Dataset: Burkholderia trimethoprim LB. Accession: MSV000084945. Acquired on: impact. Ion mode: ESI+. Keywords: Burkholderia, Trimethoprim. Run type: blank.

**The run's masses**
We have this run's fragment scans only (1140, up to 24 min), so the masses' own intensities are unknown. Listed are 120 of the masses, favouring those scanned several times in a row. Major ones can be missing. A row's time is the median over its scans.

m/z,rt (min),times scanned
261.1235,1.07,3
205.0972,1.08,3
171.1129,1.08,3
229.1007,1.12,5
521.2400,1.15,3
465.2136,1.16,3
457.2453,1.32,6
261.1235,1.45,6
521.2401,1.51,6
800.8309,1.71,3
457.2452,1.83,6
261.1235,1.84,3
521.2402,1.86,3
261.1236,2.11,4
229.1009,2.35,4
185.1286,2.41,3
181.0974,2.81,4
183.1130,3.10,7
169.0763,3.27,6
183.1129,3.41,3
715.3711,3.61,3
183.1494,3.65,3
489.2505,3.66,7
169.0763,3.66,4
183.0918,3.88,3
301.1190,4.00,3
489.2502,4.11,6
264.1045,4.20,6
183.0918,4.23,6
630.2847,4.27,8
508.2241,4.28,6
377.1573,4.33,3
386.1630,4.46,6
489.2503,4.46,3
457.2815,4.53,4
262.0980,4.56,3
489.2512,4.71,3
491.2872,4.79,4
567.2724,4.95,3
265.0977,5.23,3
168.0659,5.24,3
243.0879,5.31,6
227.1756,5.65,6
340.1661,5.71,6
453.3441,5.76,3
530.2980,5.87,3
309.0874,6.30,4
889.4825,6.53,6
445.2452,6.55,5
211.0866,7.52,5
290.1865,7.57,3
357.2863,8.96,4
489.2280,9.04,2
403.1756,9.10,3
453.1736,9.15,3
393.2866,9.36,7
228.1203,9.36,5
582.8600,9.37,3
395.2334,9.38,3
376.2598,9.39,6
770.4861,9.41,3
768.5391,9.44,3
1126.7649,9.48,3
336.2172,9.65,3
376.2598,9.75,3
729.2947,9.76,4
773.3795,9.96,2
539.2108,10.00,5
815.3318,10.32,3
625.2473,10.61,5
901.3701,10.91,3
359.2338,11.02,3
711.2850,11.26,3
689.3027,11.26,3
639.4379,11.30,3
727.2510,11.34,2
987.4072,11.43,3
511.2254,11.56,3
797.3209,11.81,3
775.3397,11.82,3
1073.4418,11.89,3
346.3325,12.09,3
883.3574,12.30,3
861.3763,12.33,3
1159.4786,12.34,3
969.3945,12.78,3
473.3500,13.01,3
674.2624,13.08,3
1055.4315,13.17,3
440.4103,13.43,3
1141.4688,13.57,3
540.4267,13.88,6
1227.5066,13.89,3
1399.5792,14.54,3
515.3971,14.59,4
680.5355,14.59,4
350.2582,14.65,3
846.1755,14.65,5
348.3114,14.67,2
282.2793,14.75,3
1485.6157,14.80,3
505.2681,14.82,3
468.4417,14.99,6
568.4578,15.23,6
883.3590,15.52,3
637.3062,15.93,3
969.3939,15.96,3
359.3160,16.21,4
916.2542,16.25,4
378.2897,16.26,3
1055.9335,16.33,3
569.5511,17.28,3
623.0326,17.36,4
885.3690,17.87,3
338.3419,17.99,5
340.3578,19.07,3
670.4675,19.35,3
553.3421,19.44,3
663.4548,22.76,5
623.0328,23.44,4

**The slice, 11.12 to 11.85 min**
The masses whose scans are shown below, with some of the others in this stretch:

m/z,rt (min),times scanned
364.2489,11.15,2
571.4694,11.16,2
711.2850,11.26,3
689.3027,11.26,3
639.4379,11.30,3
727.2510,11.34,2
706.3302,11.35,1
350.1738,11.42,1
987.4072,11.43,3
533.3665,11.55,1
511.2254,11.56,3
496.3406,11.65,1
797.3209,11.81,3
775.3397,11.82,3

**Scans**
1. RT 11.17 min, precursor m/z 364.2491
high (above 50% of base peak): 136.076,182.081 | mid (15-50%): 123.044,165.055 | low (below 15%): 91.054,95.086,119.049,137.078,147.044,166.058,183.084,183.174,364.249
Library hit: N-Dodecanoyl-L-Tyrosine; C21H33NO4; [M+H]+; CCCCCCCCCCCC(=O)NC(Cc1ccc(O)cc1)C(=O)O. Chain, branch and double-bond positions are not determined. (Organic acids and derivatives > Carboxylic acids and derivatives).
Fragment ions:
  91.054: C7H7+
  95.086: C7H11+
  119.049: C8H7O+
  123.044: C7H7O2+
  136.076: C8H10NO+
  147.044: C9H7O2+
  165.055: C9H9O3+
  182.081: C9H12NO3+
  364.249: precursor

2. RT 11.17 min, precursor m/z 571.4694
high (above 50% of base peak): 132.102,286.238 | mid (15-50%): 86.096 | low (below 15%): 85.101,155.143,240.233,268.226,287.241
Composition C32H63N2O6+; not identified further. Class: Carboxylic acids and derivatives.
Fragment ions:
  86.096: C5H12N+
  132.102: C6H14NO2+
  155.143: C10H19O+
  286.238: C16H32NO3+

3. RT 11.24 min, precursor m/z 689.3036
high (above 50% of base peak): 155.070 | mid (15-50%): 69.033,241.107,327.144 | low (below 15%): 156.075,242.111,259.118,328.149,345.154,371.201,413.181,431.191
[M+H]+ of C32H48O16; best candidate, uncertain: CC1CC(=O)OC(C)CC(=O)OC(C)CC(=O)OC(C)CC(=O)OC(C)CC(=O)OC(C)CC(=O)OC(C)CC(=O)OC(C)CC(=O)O1.
Chance of each structure for C32H48O16 [M+H]+:
  CC1CC(=O)OC(C)CC(=O)OC(C)CC(=O)OC(C)CC(=O)OC(C)CC(=O)OC(C)CC(=O)OC(C)CC(=O)OC(C)CC(=O)O1 64%
  none of these 36%
Fragment ions:
  69.033: C4H5O+
  155.070: C8H11O3+
  241.107: C12H17O5+
  259.118: C12H19O6+
  327.144: C16H23O7+
  345.154: C16H25O8+
  371.201: C26H27O2+
  413.181: C20H29O9+
  431.191: C20H31O10+

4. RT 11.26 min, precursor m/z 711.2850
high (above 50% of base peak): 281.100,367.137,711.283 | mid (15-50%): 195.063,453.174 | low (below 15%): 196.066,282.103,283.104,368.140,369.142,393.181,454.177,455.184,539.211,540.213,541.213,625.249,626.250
Elutes with scan 3, and the two masses fit one molecule, C32H48O16, as [M+H]+ there and [M+Na]+ here. The ion is then C32H48NaO16+.
Fragment ions:
  195.063: C8H12NaO4+
  281.100: C12H18NaO6+
  367.137: C16H24NaO8+
  625.249: C30H41O14+
  711.283: precursor

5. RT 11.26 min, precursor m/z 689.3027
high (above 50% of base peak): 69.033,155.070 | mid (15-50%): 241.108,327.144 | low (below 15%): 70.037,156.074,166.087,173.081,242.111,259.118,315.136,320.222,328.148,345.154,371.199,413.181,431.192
[M+H]+ of C32H48O16; best candidate, uncertain: CC1CC(=O)OC(C)CC(=O)OC(C)CC(=O)OC(C)CC(=O)OC(C)CC(=O)OC(C)CC(=O)OC(C)CC(=O)OC(C)CC(=O)O1.
Chance of each structure for C32H48O16 [M+H]+:
  CC1CC(=O)OC(C)CC(=O)OC(C)CC(=O)OC(C)CC(=O)OC(C)CC(=O)OC(C)CC(=O)OC(C)CC(=O)OC(C)CC(=O)O1 64%
  none of these 36%
Fragment ions:
  69.033: C4H5O+
  155.070: C8H11O3+
  241.108: C12H17O5+
  259.118: C12H19O6+
  327.144: C16H23O7+
  345.154: C16H25O8+
  413.181: C20H29O9+
  431.192: C20H31O10+

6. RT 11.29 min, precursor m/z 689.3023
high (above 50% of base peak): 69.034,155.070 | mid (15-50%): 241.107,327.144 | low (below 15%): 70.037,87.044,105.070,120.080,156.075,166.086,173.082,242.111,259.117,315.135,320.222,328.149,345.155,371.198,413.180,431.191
[M+H]+ of C32H48O16; best candidate, uncertain: CC1CC(=O)OC(C)CC(=O)OC(C)CC(=O)OC(C)CC(=O)OC(C)CC(=O)OC(C)CC(=O)OC(C)CC(=O)OC(C)CC(=O)O1.
Chance of each structure for C32H48O16 [M+H]+:
  CC1CC(=O)OC(C)CC(=O)OC(C)CC(=O)OC(C)CC(=O)OC(C)CC(=O)OC(C)CC(=O)OC(C)CC(=O)OC(C)CC(=O)O1 64%
  none of these 36%
Fragment ions:
  69.034: C4H5O+
  105.070: C8H9+
  155.070: C8H11O3+
  241.107: C12H17O5+
  259.117: C12H19O6+
  327.144: C16H23O7+
  345.155: C16H25O8+
  413.180: C20H29O9+
  431.191: C20H31O10+

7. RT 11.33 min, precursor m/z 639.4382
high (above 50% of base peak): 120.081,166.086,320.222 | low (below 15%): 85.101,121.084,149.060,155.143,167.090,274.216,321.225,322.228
Composition C38H59N2O6+; not identified further. Class: Carboxylic acids and derivatives.
Fragment ions:
  120.081: C8H10N+
  166.086: C9H12NO2+
  320.222: C19H30NO3+

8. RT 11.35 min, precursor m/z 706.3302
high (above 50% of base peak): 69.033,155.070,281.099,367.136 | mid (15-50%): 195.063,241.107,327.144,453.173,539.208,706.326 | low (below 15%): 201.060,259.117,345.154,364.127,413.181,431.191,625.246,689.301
Candidate ion formulas, none certain: C36H49N3NaO10+, score 0.69. If right, neutral C36H49N3O10, [M+Na]+. Under C36H49N3NaO10+: assigned ions: 689.301 C36H46N2NaO10+, 453.173 C20H30NaO10+, 431.191 C20H31O10+, 413.181 C20H29O9+, 367.136 C16H24NaO8+, 364.127 C18H19N3NaO4+, 345.154 C16H25O8+, 327.144 C16H23O7+, 281.099 C12H18NaO6+, 259.117 C12H19O6+, 241.107 C12H17O5+, 201.060 C5H13O8+, 195.063 C8H12NaO4+, 155.070 C8H11O3+, 69.033 C4H5O+.

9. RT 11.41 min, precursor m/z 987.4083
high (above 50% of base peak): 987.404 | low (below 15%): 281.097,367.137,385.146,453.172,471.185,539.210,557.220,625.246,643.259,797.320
C44H68NaO23+; most likely C44H68O23 as [M+Na]+. No structure assigned. Class: Carboxylic acids and derivatives.
Chance of each structure for C44H68O23 [M+Na]+:
  CC(O)CC(=O)OC(C)CC(=O)OC(C)CC(=O)OC(C)CC(=O)OC(C)CC(=O)OC(C)CC(=O)OC(C)CC(=O)OC(C)CC(=O)OC(C)CC(=O)OC(C)CC(=O)OC(C)CC(=O)O (in silico) 20%
  none of these 80%
Fragment ions:
  385.146: C16H26NaO9+
  453.172: C20H30NaO10+
  557.220: C24H38NaO13+
  625.246: C28H42NaO14+
  987.404: precursor

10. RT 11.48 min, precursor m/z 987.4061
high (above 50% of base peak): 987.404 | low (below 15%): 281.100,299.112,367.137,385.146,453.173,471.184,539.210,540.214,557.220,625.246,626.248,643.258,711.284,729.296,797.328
C44H68NaO23+; most likely C44H68O23 as [M+Na]+. No structure assigned. Class: Carboxylic acids and derivatives.
Chance of each structure for C44H68O23 [M+Na]+:
  CC(O)CC(=O)OC(C)CC(=O)OC(C)CC(=O)OC(C)CC(=O)OC(C)CC(=O)OC(C)CC(=O)OC(C)CC(=O)OC(C)CC(=O)OC(C)CC(=O)OC(C)CC(=O)OC(C)CC(=O)O (in silico) 20%
  none of these 80%
Fragment ions:
  281.100: C12H18NaO6+
  299.112: C14H19O7+
  385.146: C16H26NaO9+
  453.173: C20H30NaO10+
  987.404: precursor

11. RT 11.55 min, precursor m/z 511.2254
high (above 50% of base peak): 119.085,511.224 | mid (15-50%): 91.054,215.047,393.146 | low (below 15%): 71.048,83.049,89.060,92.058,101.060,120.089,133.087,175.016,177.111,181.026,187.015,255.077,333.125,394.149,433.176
Ion formula probably C29H36O6P+.
Chance of each structure for C29H35O6P [M+H]+:
  CC(C)(c1ccccc1)c1ccc(OP2(=O)OCC(CO)(CO)CO2)c(C(C)(C)c2ccccc2)c1 (in silico) 10%
  none of these 90%
Fragment ions:
  83.049: C5H7O+
  91.054: C7H7+
  119.085: C9H11+
  175.016: C6H8O4P+
  215.047: C9H12O4P+
  393.146: C20H26O6P+
  511.224: precursor

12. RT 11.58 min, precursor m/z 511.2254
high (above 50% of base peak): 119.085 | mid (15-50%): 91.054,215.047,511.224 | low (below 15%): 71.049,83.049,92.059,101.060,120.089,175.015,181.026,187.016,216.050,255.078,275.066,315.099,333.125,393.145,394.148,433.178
Ion formula probably C29H36O6P+.
Chance of each structure for C29H35O6P [M+H]+:
  CC(C)(c1ccccc1)c1ccc(OP2(=O)OCC(CO)(CO)CO2)c(C(C)(C)c2ccccc2)c1 (in silico) 10%
  none of these 90%
Fragment ions:
  83.049: C5H7O+
  91.054: C7H7+
  101.060: C5H9O2+
  119.085: C9H11+
  175.015: C6H8O4P+
  215.047: C9H12O4P+
  393.145: C20H26O6P+
  511.224: precursor

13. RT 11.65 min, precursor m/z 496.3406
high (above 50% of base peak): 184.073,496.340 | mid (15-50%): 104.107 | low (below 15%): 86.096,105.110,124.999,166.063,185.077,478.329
Fragments are those of a lysophosphatidylcholine. Mass fits LPC 16:0, C24H50NO7P, as [M+H]+.
Fragment ions:
  86.096: C5H12N+
  104.107: C5H14NO+
  124.999: C2H6O4P+
  166.063: C5H13NO3P+
  184.073: C5H15NO4P+
  496.340: precursor

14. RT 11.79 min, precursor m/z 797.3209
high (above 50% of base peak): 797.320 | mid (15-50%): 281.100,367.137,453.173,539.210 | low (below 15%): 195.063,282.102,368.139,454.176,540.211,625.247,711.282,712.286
C36H54NaO18+; most likely C36H54O18 as [M+Na]+. No structure assigned. Class: Carboxylic acids and derivatives.
Chance of each structure for C36H54O18 [M+Na]+:
  CC1CC(=O)OC(C)CC(=O)OC(C)CC(=O)OC(C)CC(=O)OC(C)CC(=O)OC(C)CC(=O)OC(C)CC(=O)OC(C)CC(=O)OC(C)CC(=O)O1 (in silico) 18%
  none of these 82%
Fragment ions:
  195.063: C8H12NaO4+
  281.100: C12H18NaO6+
  367.137: C16H24NaO8+
  453.173: C20H30NaO10+
  711.282: C32H48NaO16+
  797.320: precursor

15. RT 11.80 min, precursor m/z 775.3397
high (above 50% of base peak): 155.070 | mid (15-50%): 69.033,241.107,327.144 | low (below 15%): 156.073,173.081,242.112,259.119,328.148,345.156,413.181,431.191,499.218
Elutes with scan 14, and together they fit one molecule, C36H54O18, as [M+Na]+ there and [M+H]+ here. That would make the ion C36H55O18+.
Fragment ions:
  69.033: C4H5O+
  155.070: C8H11O3+
  173.081: C8H13O4+
  241.107: C12H17O5+
  327.144: C16H23O7+
  413.181: C20H29O9+
  431.191: C20H31O10+
  499.218: C24H35O11+

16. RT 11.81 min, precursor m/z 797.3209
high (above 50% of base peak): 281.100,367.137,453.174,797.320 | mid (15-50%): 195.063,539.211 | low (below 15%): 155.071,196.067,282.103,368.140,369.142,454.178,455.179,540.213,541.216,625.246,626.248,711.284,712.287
C36H54NaO18+; most likely C36H54O18 as [M+Na]+. No structure assigned. Class: Carboxylic acids and derivatives.
Chance of each structure for C36H54O18 [M+Na]+:
  CC1CC(=O)OC(C)CC(=O)OC(C)CC(=O)OC(C)CC(=O)OC(C)CC(=O)OC(C)CC(=O)OC(C)CC(=O)OC(C)CC(=O)OC(C)CC(=O)O1 (in silico) 18%
  none of these 82%
Fragment ions:
  195.063: C8H12NaO4+
  281.100: C12H18NaO6+
  367.137: C16H24NaO8+
  625.246: C28H42NaO14+
  797.320: precursor

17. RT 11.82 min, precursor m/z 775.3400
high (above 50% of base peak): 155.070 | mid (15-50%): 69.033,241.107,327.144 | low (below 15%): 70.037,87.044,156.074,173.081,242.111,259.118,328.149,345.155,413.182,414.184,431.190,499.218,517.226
Appears at about the same time as scan 14, and together they fit one molecule, C36H54O18, as [M+Na]+ there and [M+H]+ here. So this ion is probably C36H55O18+.
Fragment ions:
  69.033: C4H5O+
  155.070: C8H11O3+
  173.081: C8H13O4+
  241.107: C12H17O5+
  259.118: C12H19O6+
  327.144: C16H23O7+
  431.190: C20H31O10+
  499.218: C24H35O11+
  517.226: C24H37O12+

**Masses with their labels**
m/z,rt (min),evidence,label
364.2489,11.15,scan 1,"putatively N-Dodecanoyl-L-Tyrosine or an isomer, C21H33NO4 [M+H]+"
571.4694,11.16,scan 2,C32H63N2O6+
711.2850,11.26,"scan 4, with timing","probably [M+Na]+ of the molecule that gives 689.3027 (C32H48O16), usually a lab contaminant"
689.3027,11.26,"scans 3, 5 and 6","tentatively CC1CC(=O)OC(C)CC(=O)OC(C)CC(=O)OC(C)CC(=O)OC(C)CC(=O)OC(C)CC(=O)OC(C)CC(=O)OC(C)CC(=O)O1, C32H48O16 [M+H]+, usually a lab contaminant"
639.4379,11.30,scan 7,C38H59N2O6+
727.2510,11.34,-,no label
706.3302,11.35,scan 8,no label
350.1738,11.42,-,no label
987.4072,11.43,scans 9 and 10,probably C44H68O23 [M+Na]+
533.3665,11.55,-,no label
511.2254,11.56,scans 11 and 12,tentatively C29H36O6P+
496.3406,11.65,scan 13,"LPC 16:0, C24H50NO7P [M+H]+"
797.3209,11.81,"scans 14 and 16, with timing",probably [M+Na]+ of the molecule that gives 775.3397 (C36H54O18)
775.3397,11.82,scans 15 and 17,probably C36H54O18 [M+H]+

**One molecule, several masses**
- At 11.26 min, 2 masses probably come from one molecule, tentatively CC1CC(=O)OC(C)CC(=O)OC(C)CC(=O)OC(C)CC(=O)OC(C)CC(=O)OC(C)CC(=O)OC(C)CC(=O)OC(C)CC(=O)O1 (C32H48O16), usually a lab contaminant: 689.3027 [M+H]+ and 711.2850 [M+Na]+.
- At 11.82 min, 2 masses probably come from one molecule, C36H54O18: 775.3397 [M+H]+ and 797.3209 [M+Na]+.